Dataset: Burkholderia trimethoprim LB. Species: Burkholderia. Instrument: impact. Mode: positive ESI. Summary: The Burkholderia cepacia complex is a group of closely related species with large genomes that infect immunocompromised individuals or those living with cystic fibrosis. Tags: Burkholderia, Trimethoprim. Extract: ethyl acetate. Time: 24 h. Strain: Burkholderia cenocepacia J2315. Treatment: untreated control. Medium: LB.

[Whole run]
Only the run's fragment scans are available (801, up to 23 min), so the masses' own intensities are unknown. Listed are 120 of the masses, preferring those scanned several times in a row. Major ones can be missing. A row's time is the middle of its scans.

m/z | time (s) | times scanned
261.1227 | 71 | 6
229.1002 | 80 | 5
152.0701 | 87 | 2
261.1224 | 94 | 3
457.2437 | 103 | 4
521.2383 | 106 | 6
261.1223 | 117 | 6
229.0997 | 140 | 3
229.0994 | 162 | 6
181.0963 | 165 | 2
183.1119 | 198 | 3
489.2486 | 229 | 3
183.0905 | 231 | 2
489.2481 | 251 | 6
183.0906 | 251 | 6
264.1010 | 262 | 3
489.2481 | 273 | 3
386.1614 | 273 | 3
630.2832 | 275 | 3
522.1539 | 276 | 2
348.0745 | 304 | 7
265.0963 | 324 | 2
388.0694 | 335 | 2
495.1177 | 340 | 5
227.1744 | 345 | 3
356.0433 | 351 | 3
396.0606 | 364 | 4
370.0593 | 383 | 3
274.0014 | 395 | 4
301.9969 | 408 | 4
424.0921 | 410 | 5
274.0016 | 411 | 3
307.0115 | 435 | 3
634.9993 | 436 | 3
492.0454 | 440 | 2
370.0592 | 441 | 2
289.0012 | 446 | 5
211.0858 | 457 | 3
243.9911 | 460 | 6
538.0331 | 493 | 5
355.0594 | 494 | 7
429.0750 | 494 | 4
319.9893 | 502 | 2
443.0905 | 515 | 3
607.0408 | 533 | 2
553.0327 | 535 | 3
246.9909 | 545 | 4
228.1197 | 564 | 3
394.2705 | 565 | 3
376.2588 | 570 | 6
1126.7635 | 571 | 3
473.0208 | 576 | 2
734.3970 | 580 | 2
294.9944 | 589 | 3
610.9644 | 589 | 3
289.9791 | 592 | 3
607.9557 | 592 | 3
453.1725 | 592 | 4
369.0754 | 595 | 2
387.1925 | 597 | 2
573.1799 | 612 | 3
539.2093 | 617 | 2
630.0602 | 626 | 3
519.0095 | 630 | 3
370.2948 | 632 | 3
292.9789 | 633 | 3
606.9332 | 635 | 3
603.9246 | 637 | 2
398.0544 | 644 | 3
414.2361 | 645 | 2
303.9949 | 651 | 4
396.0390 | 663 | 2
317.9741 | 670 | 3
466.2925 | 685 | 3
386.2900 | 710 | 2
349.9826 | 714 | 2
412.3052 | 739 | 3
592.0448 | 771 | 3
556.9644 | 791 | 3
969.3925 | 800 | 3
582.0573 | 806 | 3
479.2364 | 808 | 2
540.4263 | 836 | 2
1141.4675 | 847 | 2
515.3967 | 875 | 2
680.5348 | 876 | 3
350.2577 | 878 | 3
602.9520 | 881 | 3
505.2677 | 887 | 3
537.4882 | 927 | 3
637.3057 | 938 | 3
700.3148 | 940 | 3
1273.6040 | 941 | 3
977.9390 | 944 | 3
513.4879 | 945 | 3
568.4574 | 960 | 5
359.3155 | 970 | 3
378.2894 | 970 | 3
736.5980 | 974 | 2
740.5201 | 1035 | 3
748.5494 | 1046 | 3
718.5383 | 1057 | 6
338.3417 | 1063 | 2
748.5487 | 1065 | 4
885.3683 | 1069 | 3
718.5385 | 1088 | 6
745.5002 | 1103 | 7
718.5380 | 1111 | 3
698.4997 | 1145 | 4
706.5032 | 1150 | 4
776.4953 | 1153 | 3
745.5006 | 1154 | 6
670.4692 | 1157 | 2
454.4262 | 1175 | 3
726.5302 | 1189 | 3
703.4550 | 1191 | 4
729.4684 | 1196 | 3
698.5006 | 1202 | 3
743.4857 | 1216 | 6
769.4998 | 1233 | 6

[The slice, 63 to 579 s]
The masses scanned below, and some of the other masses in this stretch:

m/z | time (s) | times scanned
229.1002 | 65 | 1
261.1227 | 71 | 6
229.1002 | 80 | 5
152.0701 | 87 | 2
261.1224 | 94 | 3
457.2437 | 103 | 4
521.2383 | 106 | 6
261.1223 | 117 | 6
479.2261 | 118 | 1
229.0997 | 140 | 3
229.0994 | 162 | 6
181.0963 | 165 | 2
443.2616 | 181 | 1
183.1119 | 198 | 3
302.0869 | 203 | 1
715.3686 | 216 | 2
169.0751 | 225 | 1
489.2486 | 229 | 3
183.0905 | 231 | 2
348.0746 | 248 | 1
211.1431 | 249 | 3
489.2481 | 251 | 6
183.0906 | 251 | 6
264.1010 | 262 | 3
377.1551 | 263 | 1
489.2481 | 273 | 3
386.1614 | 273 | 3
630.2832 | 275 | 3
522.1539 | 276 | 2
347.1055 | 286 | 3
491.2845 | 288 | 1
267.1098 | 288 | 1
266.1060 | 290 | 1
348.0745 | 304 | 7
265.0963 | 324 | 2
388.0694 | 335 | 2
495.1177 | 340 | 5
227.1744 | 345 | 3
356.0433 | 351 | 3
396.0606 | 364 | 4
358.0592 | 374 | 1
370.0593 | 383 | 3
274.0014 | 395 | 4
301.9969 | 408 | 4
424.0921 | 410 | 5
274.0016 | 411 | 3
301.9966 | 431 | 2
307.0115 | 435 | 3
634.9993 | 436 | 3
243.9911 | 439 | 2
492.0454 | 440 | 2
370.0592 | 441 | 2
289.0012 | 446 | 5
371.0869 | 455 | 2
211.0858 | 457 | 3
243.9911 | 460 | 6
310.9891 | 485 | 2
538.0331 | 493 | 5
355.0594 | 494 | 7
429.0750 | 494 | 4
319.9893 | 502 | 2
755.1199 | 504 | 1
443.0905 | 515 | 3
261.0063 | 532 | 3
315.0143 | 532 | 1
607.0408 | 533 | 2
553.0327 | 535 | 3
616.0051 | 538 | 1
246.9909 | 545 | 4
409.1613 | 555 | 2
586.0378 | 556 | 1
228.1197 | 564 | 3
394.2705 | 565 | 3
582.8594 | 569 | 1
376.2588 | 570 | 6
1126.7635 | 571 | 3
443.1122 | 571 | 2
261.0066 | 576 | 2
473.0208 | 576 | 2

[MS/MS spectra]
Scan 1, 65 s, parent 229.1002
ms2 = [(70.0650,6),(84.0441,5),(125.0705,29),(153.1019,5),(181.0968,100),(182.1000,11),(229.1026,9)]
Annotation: Tentatively cyclo(methionylpropyl), CSCCC1NC(=O)C2CCCN2C1=O or a related isomer (C10H16N2O2S, [M+H]+).
Fragment ions:
m/z 70.0650 C4H8N+ (C6H9NO2S lost)
m/z 84.0441 C4H6NO+ (C6H11NOS lost)
m/z 125.0705 C6H9N2O+ (C4H8OS lost)
m/z 153.1019 C8H13N2O+ (C2H4OS lost)
m/z 181.0968 C9H13N2O2+ (CH4S lost)
m/z 229.1026 C10H17N2O2S+ (precursor)

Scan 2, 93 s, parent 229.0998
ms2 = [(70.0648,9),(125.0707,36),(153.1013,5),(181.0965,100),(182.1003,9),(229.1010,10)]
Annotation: Tentatively cyclo(methionylpropyl), CSCCC1NC(=O)C2CCCN2C1=O or a related isomer (C10H16N2O2S, [M+H]+).
Fragment ions:
m/z 70.0648 C4H8N+ (C6H9NO2S lost)
m/z 125.0707 C6H9N2O+ (C4H8OS lost)
m/z 153.1013 C8H13N2O+ (C2H4OS lost)
m/z 181.0965 C9H13N2O2+ (CH4S lost)
m/z 229.1010 C10H17N2O2S+ (precursor)

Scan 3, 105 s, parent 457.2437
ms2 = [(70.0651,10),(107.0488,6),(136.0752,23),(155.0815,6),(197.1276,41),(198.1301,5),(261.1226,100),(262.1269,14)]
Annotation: Tentatively Mabetailiamide, CC(C)C1NC(=O)C2CCCN2C(=O)C(Cc2ccc(O)cc2)NC(=O)C2CCCN2C1=O or a related isomer (C24H32N4O5, [M+H]+). Class: Carboxylic acids and derivatives.
Fragment ions:
m/z 70.0651 C4H8N+
m/z 107.0488 C7H7O+
m/z 136.0752 C8H10NO+
m/z 155.0815 C7H11N2O2+
m/z 197.1276 C10H17N2O2+
m/z 261.1226 C14H17N2O3+ (C10H16N2O2 lost)

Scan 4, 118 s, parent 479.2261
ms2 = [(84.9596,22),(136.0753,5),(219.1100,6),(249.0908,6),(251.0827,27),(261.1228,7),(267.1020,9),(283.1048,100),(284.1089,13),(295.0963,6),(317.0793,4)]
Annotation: Tentatively Mabetailiamide, CC(C)C1NC(=O)C2CCCN2C(=O)C(Cc2ccc(O)cc2)NC(=O)C2CCCN2C1=O or a related isomer (C24H32N4O5, [M+Na]+). This ion alone may not settle the call.
Fragment ions:
m/z 136.0753 C8H10NO+
m/z 249.0908 C17H13O2+
m/z 267.1020 C17H15O3+
m/z 317.0793 C18H14NaO4+ (C6H18N4O lost)

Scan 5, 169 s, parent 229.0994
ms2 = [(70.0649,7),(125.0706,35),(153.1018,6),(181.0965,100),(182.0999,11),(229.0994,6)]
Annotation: Tentatively cyclo(methionylpropyl), CSCCC1NC(=O)C2CCCN2C1=O or a related isomer (C10H16N2O2S, [M+H]+).
Fragment ions:
m/z 70.0649 C4H8N+ (C6H9NO2S lost)
m/z 125.0706 C6H9N2O+ (C4H8OS lost)
m/z 153.1018 C8H13N2O+ (C2H4OS lost)
m/z 181.0965 C9H13N2O2+ (CH4S lost)
m/z 229.0994 C10H17N2O2S+ (precursor)

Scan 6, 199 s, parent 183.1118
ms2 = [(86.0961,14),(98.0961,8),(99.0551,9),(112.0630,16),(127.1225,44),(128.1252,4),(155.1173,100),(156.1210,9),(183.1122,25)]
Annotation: Ion C9H15N2O2+, likely [M+H]+ of C9H14N2O2; structure open.
Candidates for C9H14N2O2 [M+H]+, with the chance of each:
Cyclo(dehydroala-Leu), C=C1NC(=O)C(CC(C)C)NC1=O (0.25)
Brevibactin B, CC=C1NC(=O)C(C(C)C)NC1=O (0.04)
other (0.71)
Fragment ions:
m/z 86.0961 C5H12N+ (C4H3NO2 lost)
m/z 98.0961 C6H12N+ (C3H3NO2 lost)
m/z 99.0551 C4H7N2O+ (C5H8O lost)
m/z 127.1225 C7H15N2+ (C2O2 lost)
m/z 155.1173 C8H15N2O+ (CO lost)
m/z 183.1122 C9H15N2O2+ (precursor)

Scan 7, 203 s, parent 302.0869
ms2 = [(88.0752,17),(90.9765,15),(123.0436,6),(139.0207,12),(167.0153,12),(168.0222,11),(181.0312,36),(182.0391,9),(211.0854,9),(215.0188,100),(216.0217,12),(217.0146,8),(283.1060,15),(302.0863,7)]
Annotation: Ion C13H20NO3S2+, likely [M+H]+ of C13H19NO3S2; structure open.
Fragment ions:
m/z 88.0752 C4H10NO+
m/z 123.0436 C7H7O2+ (C6H13NOS2 lost)
m/z 139.0207 C7H7OS+ (C6H13NO2S lost)
m/z 167.0153 C8H7O2S+ (C5H13NOS lost)
m/z 181.0312 C9H9O2S+ (C4H11NOS lost)
m/z 215.0188 C9H11O2S2+ (C4H9NO lost)
m/z 217.0146 C12H9S2+
m/z 302.0863 C13H20NO3S2+ (precursor)

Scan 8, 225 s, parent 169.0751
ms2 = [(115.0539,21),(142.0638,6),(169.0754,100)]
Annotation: [M+H]+ of C11H8N2; best candidate, uncertain: Norharman, c1ccc2c(c1)[nH]c1cnccc12. Class: Indoles and derivatives.
Candidates for C11H8N2 [M+H]+, with the chance of each:
Norharman, c1ccc2c(c1)[nH]c1cnccc12 (0.54)
5-Carboline, c1ccc2c(c1)[nH]c1ccncc12 (0.04)
other (0.42)
Fragment ions:
m/z 115.0539 C9H7+ (C2H2N2 lost)
m/z 142.0638 C10H8N+ (HCN lost)
m/z 169.0754 C11H9N2+ (precursor)

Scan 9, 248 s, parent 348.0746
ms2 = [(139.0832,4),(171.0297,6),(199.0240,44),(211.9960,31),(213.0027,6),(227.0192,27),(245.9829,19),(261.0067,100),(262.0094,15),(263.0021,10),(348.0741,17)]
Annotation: Best ion formula, uncertain: C14H22NO3S3+.
Fragment ions:
m/z 171.0297 C8H11S2+ (C6H11NO3S lost)
m/z 199.0240 C9H11OS2+ (C5H11NO2S lost)
m/z 213.0027 C9H9O2S2+ (C5H13NOS lost)
m/z 227.0192 C10H11O2S2+ (C4H11NOS lost)
m/z 261.0067 C10H13O2S3+ (C4H9NO lost)
m/z 263.0021 C13H11S3+
m/z 348.0741 C14H22NO3S3+ (precursor)

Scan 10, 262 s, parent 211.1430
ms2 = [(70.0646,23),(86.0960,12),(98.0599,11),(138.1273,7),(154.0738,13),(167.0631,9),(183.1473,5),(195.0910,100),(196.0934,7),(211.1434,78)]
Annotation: Ion formula C11H19N2O2+; adduct and structure open.

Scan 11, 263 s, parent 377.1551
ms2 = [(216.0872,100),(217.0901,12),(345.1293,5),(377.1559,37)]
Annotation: Ion C16H21N6O5+, likely [M+H]+ of C16H20N6O5; structure open.
Candidates for C16H20N6O5 [M+H]+, with the chance of each:
COC(=O)NC(CCc1c(C)nc2n(C)c3nc[nH]c3c(=O)n12)C(=O)OC (0.48)
other (0.52)
Fragment ions:
m/z 345.1293 C15H17N6O4+ (CH4O lost)
m/z 377.1559 C16H21N6O5+ (precursor)

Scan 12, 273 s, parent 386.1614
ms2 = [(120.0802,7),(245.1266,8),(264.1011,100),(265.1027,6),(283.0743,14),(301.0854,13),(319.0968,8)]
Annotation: Unassigned.

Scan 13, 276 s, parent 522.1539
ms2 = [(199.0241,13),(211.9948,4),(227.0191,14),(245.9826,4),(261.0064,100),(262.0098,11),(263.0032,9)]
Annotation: Formula candidates: C26H29NNaO7S+, score 0.08.

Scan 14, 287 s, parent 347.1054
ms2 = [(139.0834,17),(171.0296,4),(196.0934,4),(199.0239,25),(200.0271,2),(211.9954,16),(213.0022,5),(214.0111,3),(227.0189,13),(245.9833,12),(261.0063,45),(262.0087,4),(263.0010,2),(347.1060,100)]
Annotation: Formula candidates: C11H20N2NaO9+, score 0.25.

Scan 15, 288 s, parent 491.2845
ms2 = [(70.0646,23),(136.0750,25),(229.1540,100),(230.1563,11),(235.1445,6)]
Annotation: Tentatively tyrosyl-l-valyl-l-prolyl-l-leucine, CC(C)CC(NC(=O)C1CCCN1C(=O)C(NC(=O)C(N)Cc1ccc(O)cc1)C(C)C)C(=O)O or a related isomer (C25H38N4O6, [M+H]+).
Candidates for C25H38N4O6 [M+H]+, with the chance of each:
tyrosyl-l-valyl-l-prolyl-l-leucine, CC(C)CC(NC(=O)C1CCCN1C(=O)C(NC(=O)C(N)Cc1ccc(O)cc1)C(C)C)C(=O)O (0.40)
CCC(C)C(NC(=O)C1CCCN1C(=O)C(NC(=O)C(N)Cc1ccc(O)cc1)C(C)C)C(=O)O (in silico) (0.04)
other (0.56)
Fragment ions:
m/z 70.0646 C4H8N+
m/z 136.0750 C8H10NO+
m/z 229.1540 C11H21N2O3+
m/z 235.1445 C13H19N2O2+

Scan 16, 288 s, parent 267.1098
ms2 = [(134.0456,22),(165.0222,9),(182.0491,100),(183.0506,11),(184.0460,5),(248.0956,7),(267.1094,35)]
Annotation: [M+H]+ of C11H15N5OS; best candidate, uncertain: CSc1nc(NCC=C(C)CO)c2[nH]cnc2n1. Class: Imidazopyrimidines. What was isolated is the M+1 isotope of that ion.

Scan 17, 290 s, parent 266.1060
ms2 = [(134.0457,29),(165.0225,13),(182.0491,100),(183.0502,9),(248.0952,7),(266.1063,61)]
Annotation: Likely CSc1nc(NCC=C(C)CO)c2[nH]cnc2n1 (C11H15N5OS, [M+H]+). Class: Imidazopyrimidines.
Candidates for C11H15N5OS [M+H]+, with the chance of each:
CSc1nc(NCC=C(C)CO)c2[nH]cnc2n1 (0.73)
other (0.27)
Fragment ions:
m/z 134.0457 C5H4N5+ (C6H12OS lost)
m/z 165.0225 C6H5N4S+ (piece *c1nc(SC)nc2nc[nH]c12)
m/z 182.0491 C6H8N5S+ (piece *Nc1nc(SC)nc2nc[nH]c12)
m/z 248.0952 C11H14N5S+ (H2O lost)
m/z 266.1063 C11H16N5OS+ (precursor)

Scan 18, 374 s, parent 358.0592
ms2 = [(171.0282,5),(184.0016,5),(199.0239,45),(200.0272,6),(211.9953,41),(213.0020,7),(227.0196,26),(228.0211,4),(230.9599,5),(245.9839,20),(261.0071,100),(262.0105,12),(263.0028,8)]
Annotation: Formula candidates: C14H16NO8S+, score 0.53. The first would be C14H15NO8S as [M+H]+. If C14H16NO8S+: assigned ions: 263.0028 C12H7O5S+, 261.0071 C9H9O7S+, 199.0239 C8H7O6+, 171.0282 C7H7O5+.

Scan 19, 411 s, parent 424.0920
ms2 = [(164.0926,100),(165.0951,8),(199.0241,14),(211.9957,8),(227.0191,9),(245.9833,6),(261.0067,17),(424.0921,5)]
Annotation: Formula candidates: C15H22NO11S+, score 0.17.

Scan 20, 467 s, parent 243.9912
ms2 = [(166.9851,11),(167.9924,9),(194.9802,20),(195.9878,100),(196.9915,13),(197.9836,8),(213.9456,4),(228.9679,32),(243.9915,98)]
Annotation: Ion C9H10NOS3+, likely [M+H]+ of C9H9NOS3; structure open.
Candidates for C9H9NOS3 [M+H]+, with the chance of each:
CSc1c(O)cc2scnc2c1SC (in silico) (0.07)
CSc1nc2ccc(O)c(SC)c2s1 (in silico) (0.04)
other (0.89)
Fragment ions:
m/z 167.9924 C7H6NS2+ (C2H4OS lost)
m/z 195.9878 C8H6NOS2+ (CH4S lost)
m/z 213.9456 C7H4NOS3+ (C2H6 lost)
m/z 243.9915 C9H10NOS3+ (precursor)

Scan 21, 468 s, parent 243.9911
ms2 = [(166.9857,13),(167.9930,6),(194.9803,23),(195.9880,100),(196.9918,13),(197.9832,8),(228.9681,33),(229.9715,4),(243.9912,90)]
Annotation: Ion C9H10NOS3+, likely [M+H]+ of C9H9NOS3; structure open. Class: Benzothiazoles.
Candidates for C9H9NOS3 [M+H]+, with the chance of each:
CSc1c(O)cc2scnc2c1SC (in silico) (0.07)
CSc1nc2ccc(O)c(SC)c2s1 (in silico) (0.04)
other (0.89)
Fragment ions:
m/z 167.9930 C7H6NS2+ (C2H4OS lost)
m/z 195.9880 C8H6NOS2+ (CH4S lost)
m/z 243.9912 C9H10NOS3+ (precursor)

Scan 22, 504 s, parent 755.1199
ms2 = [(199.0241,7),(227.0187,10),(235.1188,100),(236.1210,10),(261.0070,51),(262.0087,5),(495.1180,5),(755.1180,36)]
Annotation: Formula candidates: C36H28NaO17+, score 0.26.

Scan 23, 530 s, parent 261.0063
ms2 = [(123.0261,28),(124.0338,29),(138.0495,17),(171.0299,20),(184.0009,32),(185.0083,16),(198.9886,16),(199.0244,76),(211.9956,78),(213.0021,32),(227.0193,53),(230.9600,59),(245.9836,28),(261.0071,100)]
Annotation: Ion formula C10H13O2S3+; adduct and structure open. Class: Organooxygen compounds.
Fragment ions:
m/z 123.0261 C7H7S+ (C3H6O2S2 lost)
m/z 171.0299 C8H11S2+ (C2H2O2S lost)
m/z 185.0083 C8H9OS2+ (C2H4OS lost)
m/z 198.9886 C8H7O2S2+ (C2H6S lost)
m/z 199.0244 C9H11OS2+ (CH2OS lost)
m/z 213.0021 C9H9O2S2+ (CH4S lost)
m/z 227.0193 C10H11O2S2+ (H2S lost)
m/z 230.9600 C8H7O2S3+ (C2H6 lost)
m/z 261.0071 C10H13O2S3+ (precursor)

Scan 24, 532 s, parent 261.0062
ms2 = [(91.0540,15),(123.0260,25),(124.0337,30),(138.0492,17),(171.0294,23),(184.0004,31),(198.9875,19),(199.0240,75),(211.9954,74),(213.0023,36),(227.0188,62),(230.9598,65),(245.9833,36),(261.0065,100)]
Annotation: Ion formula C10H13O2S3+; adduct and structure open.
Fragment ions:
m/z 91.0540 C7H7+ (C3H6O2S3 lost)
m/z 123.0260 C7H7S+ (C3H6O2S2 lost)
m/z 171.0294 C8H11S2+ (C2H2O2S lost)
m/z 198.9875 C8H7O2S2+ (C2H6S lost)
m/z 199.0240 C9H11OS2+ (CH2OS lost)
m/z 213.0023 C9H9O2S2+ (CH4S lost)
m/z 227.0188 C10H11O2S2+ (H2S lost)
m/z 230.9598 C8H7O2S3+ (C2H6 lost)
m/z 261.0065 C10H13O2S3+ (precursor)

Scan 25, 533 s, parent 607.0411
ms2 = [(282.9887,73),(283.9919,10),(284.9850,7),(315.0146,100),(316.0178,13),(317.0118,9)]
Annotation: Formula candidates: C21H19O21+, score 0.23.

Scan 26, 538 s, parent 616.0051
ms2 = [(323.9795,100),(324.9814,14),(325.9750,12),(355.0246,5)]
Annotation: Reads as inorganic or metal-containing ion.

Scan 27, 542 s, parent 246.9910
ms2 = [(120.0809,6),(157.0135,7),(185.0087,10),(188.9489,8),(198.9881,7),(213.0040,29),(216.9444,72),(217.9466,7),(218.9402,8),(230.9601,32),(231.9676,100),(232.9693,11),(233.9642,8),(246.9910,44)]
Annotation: C9H10O2S3, [M+H]+, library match (level 2). SMILES CSC1=CC(=O)C(SC)=C(SC)C1=O. Compound class: Organic oxygen compounds / Organooxygen compounds.
Fragment ions:
m/z 185.0087 C8H9OS2+ (CH2OS lost)
m/z 188.9489 C6H5OS3+ (C3H6O lost)
m/z 213.0040 C9H9O2S2+ (H2S lost)
m/z 216.9444 C7H5O2S3+ (C2H6 lost)
m/z 230.9601 C8H7O2S3+ (CH4 lost)
m/z 246.9910 C9H11O2S3+ (precursor)

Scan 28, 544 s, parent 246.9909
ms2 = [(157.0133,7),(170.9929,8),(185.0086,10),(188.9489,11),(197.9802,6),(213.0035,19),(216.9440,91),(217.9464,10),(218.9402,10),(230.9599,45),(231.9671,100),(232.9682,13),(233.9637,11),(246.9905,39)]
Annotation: [M+H]+ of C9H10O2S3; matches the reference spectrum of CSC1=CC(=O)C(SC)=C(SC)C1=O.
Fragment ions:
m/z 185.0086 C8H9OS2+ (CH2OS lost)
m/z 188.9489 C6H5OS3+ (C3H6O lost)
m/z 213.0035 C9H9O2S2+ (H2S lost)
m/z 216.9440 C7H5O2S3+ (C2H6 lost)
m/z 230.9599 C8H7O2S3+ (CH4 lost)
m/z 246.9905 C9H11O2S3+ (precursor)

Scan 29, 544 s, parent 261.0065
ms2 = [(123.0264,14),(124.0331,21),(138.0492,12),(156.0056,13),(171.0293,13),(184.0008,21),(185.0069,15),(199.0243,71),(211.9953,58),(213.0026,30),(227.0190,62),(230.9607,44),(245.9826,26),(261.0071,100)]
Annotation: Ion C10H13O2S3+, likely [M+H]+ of C10H12O2S3; structure open. Class: Organooxygen compounds.
Fragment ions:
m/z 123.0264 C7H7S+ (C3H6O2S2 lost)
m/z 171.0293 C8H11S2+ (C2H2O2S lost)
m/z 185.0069 C8H9OS2+ (C2H4OS lost)
m/z 199.0243 C9H11OS2+ (CH2OS lost)
m/z 213.0026 C9H9O2S2+ (CH4S lost)
m/z 227.0190 C10H11O2S2+ (H2S lost)
m/z 230.9607 C8H7O2S3+ (C2H6 lost)
m/z 261.0071 C10H13O2S3+ (precursor)

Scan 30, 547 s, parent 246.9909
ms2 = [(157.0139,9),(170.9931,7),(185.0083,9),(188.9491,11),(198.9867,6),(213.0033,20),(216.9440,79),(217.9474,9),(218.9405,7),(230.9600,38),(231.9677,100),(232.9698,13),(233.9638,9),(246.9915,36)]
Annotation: Level 2: C9H10O2S3 | [M+H]+ | CSC1=CC(=O)C(SC)=C(SC)C1=O.
Fragment ions:
m/z 185.0083 C8H9OS2+ (CH2OS lost)
m/z 188.9491 C6H5OS3+ (C3H6O lost)
m/z 213.0033 C9H9O2S2+ (H2S lost)
m/z 216.9440 C7H5O2S3+ (C2H6 lost)
m/z 230.9600 C8H7O2S3+ (CH4 lost)
m/z 246.9915 C9H11O2S3+ (precursor)

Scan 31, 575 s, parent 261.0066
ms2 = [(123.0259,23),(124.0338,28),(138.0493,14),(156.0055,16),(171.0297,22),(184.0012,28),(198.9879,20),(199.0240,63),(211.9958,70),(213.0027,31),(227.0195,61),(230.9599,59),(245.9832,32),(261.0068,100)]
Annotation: Ion formula C10H13O2S3+; adduct and structure open. Class: Organooxygen compounds.
Fragment ions:
m/z 123.0259 C7H7S+ (C3H6O2S2 lost)
m/z 171.0297 C8H11S2+ (C2H2O2S lost)
m/z 198.9879 C8H7O2S2+ (C2H6S lost)
m/z 199.0240 C9H11OS2+ (CH2OS lost)
m/z 213.0027 C9H9O2S2+ (CH4S lost)
m/z 227.0195 C10H11O2S2+ (H2S lost)
m/z 230.9599 C8H7O2S3+ (C2H6 lost)
m/z 261.0068 C10H13O2S3+ (precursor)

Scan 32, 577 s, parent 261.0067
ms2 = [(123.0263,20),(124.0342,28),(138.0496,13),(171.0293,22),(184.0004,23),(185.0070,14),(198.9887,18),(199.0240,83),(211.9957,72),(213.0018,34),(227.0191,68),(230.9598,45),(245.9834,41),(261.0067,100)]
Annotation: Ion C10H13O2S3+, likely [M+H]+ of C10H12O2S3; structure open. Class: Organooxygen compounds.
Fragment ions:
m/z 123.0263 C7H7S+ (C3H6O2S2 lost)
m/z 171.0293 C8H11S2+ (C2H2O2S lost)
m/z 185.0070 C8H9OS2+ (C2H4OS lost)
m/z 198.9887 C8H7O2S2+ (C2H6S lost)
m/z 199.0240 C9H11OS2+ (CH2OS lost)
m/z 227.0191 C10H11O2S2+ (H2S lost)
m/z 230.9598 C8H7O2S3+ (C2H6 lost)
m/z 261.0067 C10H13O2S3+ (precursor)

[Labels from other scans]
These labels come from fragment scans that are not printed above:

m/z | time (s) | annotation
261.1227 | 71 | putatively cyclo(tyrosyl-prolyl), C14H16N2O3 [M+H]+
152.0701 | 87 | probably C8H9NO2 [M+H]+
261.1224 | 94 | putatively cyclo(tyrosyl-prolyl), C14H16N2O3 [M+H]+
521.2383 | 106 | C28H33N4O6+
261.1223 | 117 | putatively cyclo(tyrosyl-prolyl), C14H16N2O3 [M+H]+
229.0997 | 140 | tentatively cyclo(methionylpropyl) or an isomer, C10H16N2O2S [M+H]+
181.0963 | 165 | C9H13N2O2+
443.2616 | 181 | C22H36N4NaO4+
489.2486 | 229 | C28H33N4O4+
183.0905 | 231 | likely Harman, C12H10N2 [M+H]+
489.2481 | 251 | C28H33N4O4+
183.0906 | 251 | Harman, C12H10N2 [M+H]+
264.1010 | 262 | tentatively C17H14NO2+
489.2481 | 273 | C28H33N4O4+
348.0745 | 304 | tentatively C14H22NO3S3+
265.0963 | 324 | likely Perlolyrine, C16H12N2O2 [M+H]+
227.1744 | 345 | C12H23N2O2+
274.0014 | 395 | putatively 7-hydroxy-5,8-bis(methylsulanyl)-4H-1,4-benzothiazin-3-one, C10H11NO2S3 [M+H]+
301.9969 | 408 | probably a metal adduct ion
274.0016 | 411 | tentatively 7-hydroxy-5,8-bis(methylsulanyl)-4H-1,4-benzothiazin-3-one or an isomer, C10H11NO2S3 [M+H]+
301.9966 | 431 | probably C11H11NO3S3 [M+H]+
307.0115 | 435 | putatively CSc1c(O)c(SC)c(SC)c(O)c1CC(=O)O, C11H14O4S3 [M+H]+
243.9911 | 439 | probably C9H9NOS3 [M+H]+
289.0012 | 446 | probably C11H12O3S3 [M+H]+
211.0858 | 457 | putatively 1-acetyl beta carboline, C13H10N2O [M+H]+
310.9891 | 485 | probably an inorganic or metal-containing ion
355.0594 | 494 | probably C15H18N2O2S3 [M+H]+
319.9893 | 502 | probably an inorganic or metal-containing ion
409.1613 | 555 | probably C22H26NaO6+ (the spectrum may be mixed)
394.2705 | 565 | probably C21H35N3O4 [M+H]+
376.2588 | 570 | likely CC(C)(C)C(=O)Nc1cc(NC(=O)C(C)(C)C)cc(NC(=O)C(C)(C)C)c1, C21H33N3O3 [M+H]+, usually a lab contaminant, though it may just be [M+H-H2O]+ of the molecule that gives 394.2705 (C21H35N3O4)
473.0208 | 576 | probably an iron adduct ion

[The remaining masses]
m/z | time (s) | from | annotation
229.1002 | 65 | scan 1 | tentatively cyclo(methionylpropyl) or an isomer, C10H16N2O2S [M+H]+
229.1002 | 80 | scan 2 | tentatively cyclo(methionylpropyl) or an isomer, C10H16N2O2S [M+H]+
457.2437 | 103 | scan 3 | tentatively Mabetailiamide or an isomer, C24H32N4O5 [M+H]+
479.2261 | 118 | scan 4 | tentatively Mabetailiamide or an isomer, C24H32N4O5 [M+Na]+
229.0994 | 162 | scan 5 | tentatively cyclo(methionylpropyl) or an isomer, C10H16N2O2S [M+H]+
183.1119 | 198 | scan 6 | probably C9H14N2O2 [M+H]+
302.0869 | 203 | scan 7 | probably C13H19NO3S2 [M+H]+
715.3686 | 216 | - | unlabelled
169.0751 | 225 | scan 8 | tentatively Norharman, C11H8N2 [M+H]+
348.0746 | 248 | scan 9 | tentatively C14H22NO3S3+
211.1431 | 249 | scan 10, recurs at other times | probably C11H19N2O2+ (perhaps background, or a peak's tail)
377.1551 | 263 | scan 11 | probably C16H20N6O5 [M+H]+
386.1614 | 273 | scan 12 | unlabelled
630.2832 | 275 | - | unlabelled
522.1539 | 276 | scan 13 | unlabelled
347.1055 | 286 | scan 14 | unlabelled
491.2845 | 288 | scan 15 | tentatively tyrosyl-l-valyl-l-prolyl-l-leucine or an isomer, C25H38N4O6 [M+H]+
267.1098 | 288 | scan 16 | perhaps an isotope peak of C11H16N5OS+
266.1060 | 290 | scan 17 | likely CSc1nc(NCC=C(C)CO)c2[nH]cnc2n1, C11H15N5OS [M+H]+
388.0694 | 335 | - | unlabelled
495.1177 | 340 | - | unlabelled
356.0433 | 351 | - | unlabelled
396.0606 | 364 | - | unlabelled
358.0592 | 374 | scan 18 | unlabelled
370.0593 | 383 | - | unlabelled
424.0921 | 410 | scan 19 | unlabelled
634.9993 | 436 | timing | probably [2M+Na]+ of the molecule that gives 307.0115 (putatively CSc1c(O)c(SC)c(SC)c(O)c1CC(=O)O)
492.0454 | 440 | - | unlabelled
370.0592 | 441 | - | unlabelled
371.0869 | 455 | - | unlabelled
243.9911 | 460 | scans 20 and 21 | probably C9H9NOS3 [M+H]+
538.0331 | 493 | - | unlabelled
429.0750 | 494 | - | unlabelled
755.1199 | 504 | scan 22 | unlabelled
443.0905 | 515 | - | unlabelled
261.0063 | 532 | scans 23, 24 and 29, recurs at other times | probably C10H12O2S3 [M+H]+ (perhaps background, or a peak's tail)
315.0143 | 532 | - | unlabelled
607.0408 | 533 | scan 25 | unlabelled
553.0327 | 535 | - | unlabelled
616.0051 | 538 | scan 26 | probably an inorganic or metal-containing ion
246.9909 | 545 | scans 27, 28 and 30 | putatively CSC1=CC(=O)C(SC)=C(SC)C1=O, C9H10O2S3 [M+H]+
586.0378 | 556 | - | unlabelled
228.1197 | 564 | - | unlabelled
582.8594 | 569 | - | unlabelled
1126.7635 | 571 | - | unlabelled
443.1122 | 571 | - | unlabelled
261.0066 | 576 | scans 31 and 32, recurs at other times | probably C10H12O2S3 [M+H]+ (perhaps background, or a peak's tail)

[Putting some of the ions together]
- At 435 s, 2 masses probably come from one molecule, putatively CSc1c(O)c(SC)c(SC)c(O)c1CC(=O)O (C11H14O4S3): 307.0115 [M+H]+ and 634.9993 [2M+Na]+.